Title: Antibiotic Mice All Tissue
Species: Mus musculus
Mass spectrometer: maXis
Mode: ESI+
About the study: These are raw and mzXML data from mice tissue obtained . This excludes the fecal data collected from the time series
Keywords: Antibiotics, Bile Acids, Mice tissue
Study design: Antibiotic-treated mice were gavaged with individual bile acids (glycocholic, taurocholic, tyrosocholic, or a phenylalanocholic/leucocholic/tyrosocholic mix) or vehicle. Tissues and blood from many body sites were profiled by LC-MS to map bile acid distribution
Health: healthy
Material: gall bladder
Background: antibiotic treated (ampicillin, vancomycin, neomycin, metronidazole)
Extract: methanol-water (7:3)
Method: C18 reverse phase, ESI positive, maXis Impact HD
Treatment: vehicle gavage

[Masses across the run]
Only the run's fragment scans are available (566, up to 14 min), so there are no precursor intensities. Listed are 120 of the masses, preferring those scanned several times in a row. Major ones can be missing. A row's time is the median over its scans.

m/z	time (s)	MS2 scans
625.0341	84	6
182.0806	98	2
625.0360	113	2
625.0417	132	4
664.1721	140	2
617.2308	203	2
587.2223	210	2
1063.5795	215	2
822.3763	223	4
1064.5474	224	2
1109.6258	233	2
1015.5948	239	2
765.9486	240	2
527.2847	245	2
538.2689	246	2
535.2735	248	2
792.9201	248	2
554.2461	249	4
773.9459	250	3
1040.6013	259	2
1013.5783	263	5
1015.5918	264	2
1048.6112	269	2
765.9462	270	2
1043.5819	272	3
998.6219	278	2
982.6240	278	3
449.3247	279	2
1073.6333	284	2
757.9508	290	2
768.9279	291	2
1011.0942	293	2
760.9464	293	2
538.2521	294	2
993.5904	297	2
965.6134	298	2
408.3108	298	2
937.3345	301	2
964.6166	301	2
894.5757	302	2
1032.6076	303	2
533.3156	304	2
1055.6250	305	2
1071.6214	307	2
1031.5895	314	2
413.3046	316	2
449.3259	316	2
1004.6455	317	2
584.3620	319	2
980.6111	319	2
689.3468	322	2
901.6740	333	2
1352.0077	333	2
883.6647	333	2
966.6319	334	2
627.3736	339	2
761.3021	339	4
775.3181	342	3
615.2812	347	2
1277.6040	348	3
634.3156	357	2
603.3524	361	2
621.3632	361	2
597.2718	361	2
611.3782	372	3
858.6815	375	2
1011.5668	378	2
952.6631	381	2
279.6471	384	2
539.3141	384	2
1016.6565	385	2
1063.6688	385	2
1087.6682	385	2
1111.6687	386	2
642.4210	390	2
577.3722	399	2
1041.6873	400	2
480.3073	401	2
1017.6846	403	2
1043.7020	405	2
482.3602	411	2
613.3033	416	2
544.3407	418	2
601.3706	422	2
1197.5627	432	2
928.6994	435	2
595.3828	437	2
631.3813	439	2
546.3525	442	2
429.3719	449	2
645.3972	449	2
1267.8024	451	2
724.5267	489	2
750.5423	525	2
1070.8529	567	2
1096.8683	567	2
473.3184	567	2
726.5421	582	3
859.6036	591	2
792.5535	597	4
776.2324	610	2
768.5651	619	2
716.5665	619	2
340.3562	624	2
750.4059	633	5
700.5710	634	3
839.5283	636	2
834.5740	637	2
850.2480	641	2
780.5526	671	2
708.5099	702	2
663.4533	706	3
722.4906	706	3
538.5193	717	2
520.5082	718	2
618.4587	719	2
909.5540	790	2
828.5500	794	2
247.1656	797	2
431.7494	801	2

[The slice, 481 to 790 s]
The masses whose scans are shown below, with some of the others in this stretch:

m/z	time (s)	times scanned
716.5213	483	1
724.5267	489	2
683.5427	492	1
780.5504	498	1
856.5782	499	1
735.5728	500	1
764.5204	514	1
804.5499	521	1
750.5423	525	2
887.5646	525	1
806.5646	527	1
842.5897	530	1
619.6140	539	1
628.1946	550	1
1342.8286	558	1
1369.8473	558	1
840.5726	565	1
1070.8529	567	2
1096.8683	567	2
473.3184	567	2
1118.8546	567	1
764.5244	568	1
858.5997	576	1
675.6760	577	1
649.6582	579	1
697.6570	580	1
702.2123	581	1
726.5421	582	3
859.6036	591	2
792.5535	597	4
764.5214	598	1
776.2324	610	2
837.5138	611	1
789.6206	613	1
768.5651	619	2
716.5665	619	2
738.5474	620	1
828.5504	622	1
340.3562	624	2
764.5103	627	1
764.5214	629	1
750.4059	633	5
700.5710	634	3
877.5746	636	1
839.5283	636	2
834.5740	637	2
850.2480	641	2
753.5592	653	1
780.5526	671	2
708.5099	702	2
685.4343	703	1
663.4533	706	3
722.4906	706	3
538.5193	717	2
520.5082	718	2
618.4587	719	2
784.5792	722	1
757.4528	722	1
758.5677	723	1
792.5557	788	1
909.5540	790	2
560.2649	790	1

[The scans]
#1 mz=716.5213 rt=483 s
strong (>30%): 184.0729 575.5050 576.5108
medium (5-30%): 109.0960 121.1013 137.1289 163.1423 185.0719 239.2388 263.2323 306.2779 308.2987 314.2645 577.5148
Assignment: Composition C39H75NO8P+; not identified further. Class: Glycerophospholipids.
Fragment ions: 577.5148 C37H69O4+; 306.2779 C20H36NO+; 184.0729 C5H15NO4P+; 121.1013 C9H13+

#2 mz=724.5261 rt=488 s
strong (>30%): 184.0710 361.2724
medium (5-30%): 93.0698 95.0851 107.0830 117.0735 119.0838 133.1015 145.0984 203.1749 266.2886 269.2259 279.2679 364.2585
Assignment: Likely formula C41H74NO7P ([M+H]+, ion C41H75NO7P+). This scan alone may not settle the call.
Fragment ions: 364.2585 C18H39NO4P+; 361.2724 C23H37O3+; 279.2679 C19H35O+; 269.2259 C20H29+; 133.1015 C10H13+; 95.0851 C7H11+; 93.0698 C7H9+

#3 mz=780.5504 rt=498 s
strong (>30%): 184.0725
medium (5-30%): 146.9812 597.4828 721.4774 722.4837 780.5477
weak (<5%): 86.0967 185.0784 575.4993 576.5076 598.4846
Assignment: Ion formula probably C42H80NNaO8P+. Class: Glycerophospholipids.
Fragment ions: 780.5477 C42H80NNaO8P+ (precursor); 721.4774 C39H71NaO8P+; 146.9812 C2H5NaO4P+

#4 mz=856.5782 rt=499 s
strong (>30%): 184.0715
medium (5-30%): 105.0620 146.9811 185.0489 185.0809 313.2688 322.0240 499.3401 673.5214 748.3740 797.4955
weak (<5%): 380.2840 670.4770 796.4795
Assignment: A weak lead: PC 42:10, C50H80NO8P, [M+H]+. The selected precursor is its M+2 isotope peak.

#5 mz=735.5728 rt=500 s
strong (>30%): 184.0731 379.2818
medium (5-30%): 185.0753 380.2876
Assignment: Formula candidates: C39H79N2O10+ 0.23.

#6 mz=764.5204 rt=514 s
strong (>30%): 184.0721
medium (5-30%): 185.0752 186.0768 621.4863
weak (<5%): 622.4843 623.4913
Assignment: Composition C43H75NO8P+; not identified further. Class: Glycerophospholipids.
Fragment ions: 184.0721 C5H15NO4P+

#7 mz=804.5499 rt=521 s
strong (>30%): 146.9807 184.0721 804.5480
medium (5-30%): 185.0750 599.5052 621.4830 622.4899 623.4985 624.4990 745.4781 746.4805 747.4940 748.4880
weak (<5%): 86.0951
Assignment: Composition C44H80NNaO8P+; not identified further. Class: Glycerophospholipids.
Fragment ions: 804.5480 C44H80NNaO8P+ (precursor); 748.4880 C40H72NNaO8P+; 745.4781 C41H71NaO8P+; 622.4899 C35H70NNaO4P+; 146.9807 C2H5NaO4P+

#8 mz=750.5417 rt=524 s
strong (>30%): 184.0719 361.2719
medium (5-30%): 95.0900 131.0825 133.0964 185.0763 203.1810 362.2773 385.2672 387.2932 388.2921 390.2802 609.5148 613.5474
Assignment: Composition C43H77NO7P+; not identified further. Class: Glycerophospholipids. This scan alone may not settle the call.
Fragment ions: 361.2719 C23H37O3+; 184.0719 C5H15NO4P+

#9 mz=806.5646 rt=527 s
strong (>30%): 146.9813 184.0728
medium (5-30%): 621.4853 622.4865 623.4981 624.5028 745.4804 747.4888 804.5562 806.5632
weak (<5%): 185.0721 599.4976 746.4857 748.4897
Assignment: Likely formula C46H80NO8P ([M+H]+, ion C46H81NO8P+). Class: Glycerophospholipids.
Fragment ions: 806.5632 C46H81NO8P+ (precursor); 748.4897 C42H71NO8P+; 184.0728 C5H15NO4P+

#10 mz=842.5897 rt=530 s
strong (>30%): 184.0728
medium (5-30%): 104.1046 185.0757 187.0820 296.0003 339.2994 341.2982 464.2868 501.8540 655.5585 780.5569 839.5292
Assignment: Likely formula C46H84NO10P ([M+H]+, ion C46H85NO10P+). Class: Glycerophospholipids.
Fragment ions: 184.0728 C5H15NO4P+

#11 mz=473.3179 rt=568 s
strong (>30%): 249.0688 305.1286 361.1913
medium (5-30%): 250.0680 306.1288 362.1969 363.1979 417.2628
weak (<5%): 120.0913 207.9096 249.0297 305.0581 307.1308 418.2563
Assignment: Likely formula C29H45O3P ([M+H]+, ion C29H46O3P+). Class: Benzene and substituted derivatives.
Structure candidates for C29H45O3P [M+H]+, most likely first: CC(C)(C)c1ccc(OP(C)(=O)Oc2ccc(C(C)(C)C)cc2C(C)(C)C)c(C(C)(C)C)c1: 0.25; bis(2,4-ditert-butylphenyl) methyl phosphite, COP(Oc1ccc(C(C)(C)C)cc1C(C)(C)C)Oc1ccc(C(C)(C)C)cc1C(C)(C)C: 0.14; Cc1cc(C(C)(C)C)c(OP(O)Oc2ccc(C(C)(C)C)cc2C(C)(C)C)c(C(C)(C)C)c1: 0.11; something else: 0.50
Fragment ions: 361.1913 C21H30O3P+; 305.1286 C17H22O3P+

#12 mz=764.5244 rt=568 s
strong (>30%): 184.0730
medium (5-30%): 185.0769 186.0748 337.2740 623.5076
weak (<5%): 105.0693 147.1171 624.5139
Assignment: Composition C43H75NO8P+; not identified further.
Fragment ions: 337.2740 C21H37O3+; 184.0730 C5H15NO4P+

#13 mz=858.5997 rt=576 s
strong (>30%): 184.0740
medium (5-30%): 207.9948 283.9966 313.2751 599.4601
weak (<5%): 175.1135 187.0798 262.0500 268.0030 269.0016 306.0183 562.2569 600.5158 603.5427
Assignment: Fragments are those of a phosphatidylcholine. Mass fits PC 42:8, C50H84NO8P, as [M+H]+.
Fragment ions: 603.5427 C36H76O4P+; 599.4601 C31H68O8P+

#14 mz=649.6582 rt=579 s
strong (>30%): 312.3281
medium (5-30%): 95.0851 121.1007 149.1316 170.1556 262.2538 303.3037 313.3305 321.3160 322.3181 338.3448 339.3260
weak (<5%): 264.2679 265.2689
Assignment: Small ions: 149.1316 C11H17+, 121.1007 C9H13+, 95.0851 C7H11+.

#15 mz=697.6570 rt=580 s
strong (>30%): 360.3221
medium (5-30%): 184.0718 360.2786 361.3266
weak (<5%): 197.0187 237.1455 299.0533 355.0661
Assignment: Composition C44H86N2NaO2+; not identified further.
Fragment ions: 360.3221 C22H43NNaO+

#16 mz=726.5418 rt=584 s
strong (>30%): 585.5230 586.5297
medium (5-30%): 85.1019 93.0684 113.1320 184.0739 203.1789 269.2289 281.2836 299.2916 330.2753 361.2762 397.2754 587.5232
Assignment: Composition C41H77NO7P+; not identified further. Class: Glycerophospholipids.
Fragment ions: 586.5297 C35H73NO3P+; 585.5230 C39H69O3+; 281.2836 C19H37O+; 203.1789 C15H23+; 113.1320 C8H17+; 85.1019 C6H13+

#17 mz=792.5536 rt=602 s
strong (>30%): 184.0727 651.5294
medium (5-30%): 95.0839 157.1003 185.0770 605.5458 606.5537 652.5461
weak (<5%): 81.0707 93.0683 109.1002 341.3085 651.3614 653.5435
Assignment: Composition C45H79NO8P+; not identified further. Class: Glycerophospholipids.
Fragment ions: 605.5458 C39H73O4+; 184.0727 C5H15NO4P+; 157.1003 C12H13+

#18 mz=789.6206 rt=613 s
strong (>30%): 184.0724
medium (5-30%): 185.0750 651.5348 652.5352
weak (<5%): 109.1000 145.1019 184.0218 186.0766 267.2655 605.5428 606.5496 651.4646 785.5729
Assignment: Likely the lipid PC 36:1 (C44H86NO8P, [M+H]+). The selected precursor is its M+1 isotope peak.

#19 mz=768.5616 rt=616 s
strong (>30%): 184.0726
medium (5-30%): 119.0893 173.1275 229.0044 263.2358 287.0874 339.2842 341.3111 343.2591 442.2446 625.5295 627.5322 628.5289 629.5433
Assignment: No confident match or formula.

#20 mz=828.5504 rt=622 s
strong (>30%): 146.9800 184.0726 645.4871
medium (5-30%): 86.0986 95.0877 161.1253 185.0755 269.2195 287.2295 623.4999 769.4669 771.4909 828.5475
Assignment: Ion formula probably C46H80NNaO8P+. Class: Glycerophospholipids.
Fragment ions: 828.5475 C46H80NNaO8P+ (precursor); 771.4909 C43H73NaO8P+; 645.4871 C43H65O4+

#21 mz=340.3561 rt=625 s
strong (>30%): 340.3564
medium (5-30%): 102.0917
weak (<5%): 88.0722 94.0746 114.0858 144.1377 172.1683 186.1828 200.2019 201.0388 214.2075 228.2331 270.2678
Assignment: Ion formula probably C22H46NO+.

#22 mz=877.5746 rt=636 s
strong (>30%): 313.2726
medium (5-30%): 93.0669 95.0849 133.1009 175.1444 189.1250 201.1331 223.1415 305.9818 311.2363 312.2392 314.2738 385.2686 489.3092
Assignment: Small ions: 133.1009 C10H13+, 95.0849 C7H11+.

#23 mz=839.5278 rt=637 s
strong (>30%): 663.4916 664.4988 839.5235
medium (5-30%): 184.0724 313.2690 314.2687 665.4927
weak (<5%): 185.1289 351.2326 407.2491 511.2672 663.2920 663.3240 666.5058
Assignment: Ion formula probably C47H76NaO11+.
Structure candidates for C47H76O11 [M+Na]+, most likely first: CCC=CCC=CCC=CCC=CCC=CCC=CCCC(=O)OC(COC(=O)CCCCCCCCCCCCCCC)COC1OC(C(=O)O)C(O)C(O)C1O (in silico): 0.10; CCC=CCC=CCC=CCC=CCC=CCC=CCCC(=O)OCC(COC1OC(C(=O)O)C(O)C(O)C1O)OC(=O)CCCCCCCCCCCCCCC: 0.04; something else: 0.86
Fragment ions: 839.5235 C47H76NaO11+ (precursor); 664.4988 C41H69NaO5+•; 663.4916 C41H68NaO5+

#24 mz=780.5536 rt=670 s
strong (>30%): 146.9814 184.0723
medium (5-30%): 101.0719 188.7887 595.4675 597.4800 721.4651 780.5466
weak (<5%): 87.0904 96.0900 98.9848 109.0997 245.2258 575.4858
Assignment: Ion formula probably C42H80NNaO8P+. Class: Glycerophospholipids.
Fragment ions: 780.5466 C42H80NNaO8P+ (precursor); 245.2258 C18H29+; 146.9814 C2H5NaO4P+

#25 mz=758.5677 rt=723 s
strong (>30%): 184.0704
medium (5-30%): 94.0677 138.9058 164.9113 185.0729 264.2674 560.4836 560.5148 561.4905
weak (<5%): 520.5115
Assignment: Ion formula probably C42H81NO8P+.

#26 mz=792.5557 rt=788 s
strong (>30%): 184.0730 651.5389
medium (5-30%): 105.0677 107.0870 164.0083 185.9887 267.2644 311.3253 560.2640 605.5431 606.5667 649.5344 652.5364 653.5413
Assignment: Ion formula probably C45H79NO8P+. This scan alone may not settle the call.

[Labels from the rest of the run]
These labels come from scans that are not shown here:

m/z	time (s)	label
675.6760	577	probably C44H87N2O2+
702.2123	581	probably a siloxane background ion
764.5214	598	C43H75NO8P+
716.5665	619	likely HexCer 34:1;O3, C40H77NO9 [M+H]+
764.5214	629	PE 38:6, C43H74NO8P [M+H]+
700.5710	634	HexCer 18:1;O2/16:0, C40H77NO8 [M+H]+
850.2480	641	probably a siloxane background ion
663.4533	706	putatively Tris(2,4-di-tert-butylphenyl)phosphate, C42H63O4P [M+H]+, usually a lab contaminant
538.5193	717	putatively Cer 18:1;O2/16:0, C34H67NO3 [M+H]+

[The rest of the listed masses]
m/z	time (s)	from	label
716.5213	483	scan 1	C39H75NO8P+
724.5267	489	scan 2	probably C41H74NO7P [M+H]+
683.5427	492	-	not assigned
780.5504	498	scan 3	tentatively C42H80NNaO8P+
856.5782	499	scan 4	perhaps an isotope peak of C50H81NO8P+
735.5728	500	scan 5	not assigned
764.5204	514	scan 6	C43H75NO8P+
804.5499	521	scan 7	C44H80NNaO8P+
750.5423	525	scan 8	probably C43H77NO7P+
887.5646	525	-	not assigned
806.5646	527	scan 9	probably C46H80NO8P [M+H]+
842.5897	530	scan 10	probably C46H84NO10P [M+H]+
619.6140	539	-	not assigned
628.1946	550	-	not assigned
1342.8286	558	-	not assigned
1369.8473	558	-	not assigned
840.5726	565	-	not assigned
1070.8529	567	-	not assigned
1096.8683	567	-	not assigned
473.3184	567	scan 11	probably C29H45O3P [M+H]+
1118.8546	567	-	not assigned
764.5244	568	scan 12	C43H75NO8P+
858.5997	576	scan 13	PC 42:8, C50H84NO8P [M+H]+
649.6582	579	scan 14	not assigned
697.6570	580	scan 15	C44H86N2NaO2+
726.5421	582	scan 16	C41H77NO7P+
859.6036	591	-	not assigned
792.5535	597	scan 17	C45H79NO8P+
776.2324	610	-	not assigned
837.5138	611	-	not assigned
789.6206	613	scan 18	perhaps an isotope peak of C44H87NO8P+
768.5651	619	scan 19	not assigned
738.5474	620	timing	probably [M+Na]+ of the molecule that gives 716.5665 (likely HexCer 34:1;O3)
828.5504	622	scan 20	tentatively C46H80NNaO8P+
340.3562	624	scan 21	tentatively C22H46NO+
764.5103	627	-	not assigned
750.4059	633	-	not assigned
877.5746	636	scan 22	not assigned
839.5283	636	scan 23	tentatively C47H76NaO11+
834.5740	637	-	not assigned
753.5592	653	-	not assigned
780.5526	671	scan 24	tentatively C42H80NNaO8P+
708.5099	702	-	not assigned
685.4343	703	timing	probably [M+Na]+ of the molecule that gives 663.4533 (putatively Tris(2,4-di-tert-butylphenyl)phosphate), usually a lab contaminant
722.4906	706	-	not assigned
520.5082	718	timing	probably [M+H-H2O]+ of the molecule that gives 538.5193 (putatively Cer 18:1;O2/16:0)
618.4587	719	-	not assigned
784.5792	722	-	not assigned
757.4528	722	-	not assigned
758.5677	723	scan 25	tentatively C42H81NO8P+
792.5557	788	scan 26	tentatively C45H79NO8P+
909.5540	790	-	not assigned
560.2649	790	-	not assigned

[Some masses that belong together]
- At 619 s, 2 masses probably come from one molecule, likely HexCer 34:1;O3 (C40H77NO9): 716.5665 [M+H]+ and 738.5474 [M+Na]+.
- At 706 s, 2 masses probably come from one molecule, putatively Tris(2,4-di-tert-butylphenyl)phosphate (C42H63O4P), usually a lab contaminant: 663.4533 [M+H]+ and 685.4343 [M+Na]+.
- At 717 s, 2 masses probably come from one molecule, putatively Cer 18:1;O2/16:0 (C34H67NO3): 538.5193 [M+H]+ and 520.5082 [M+H-H2O]+.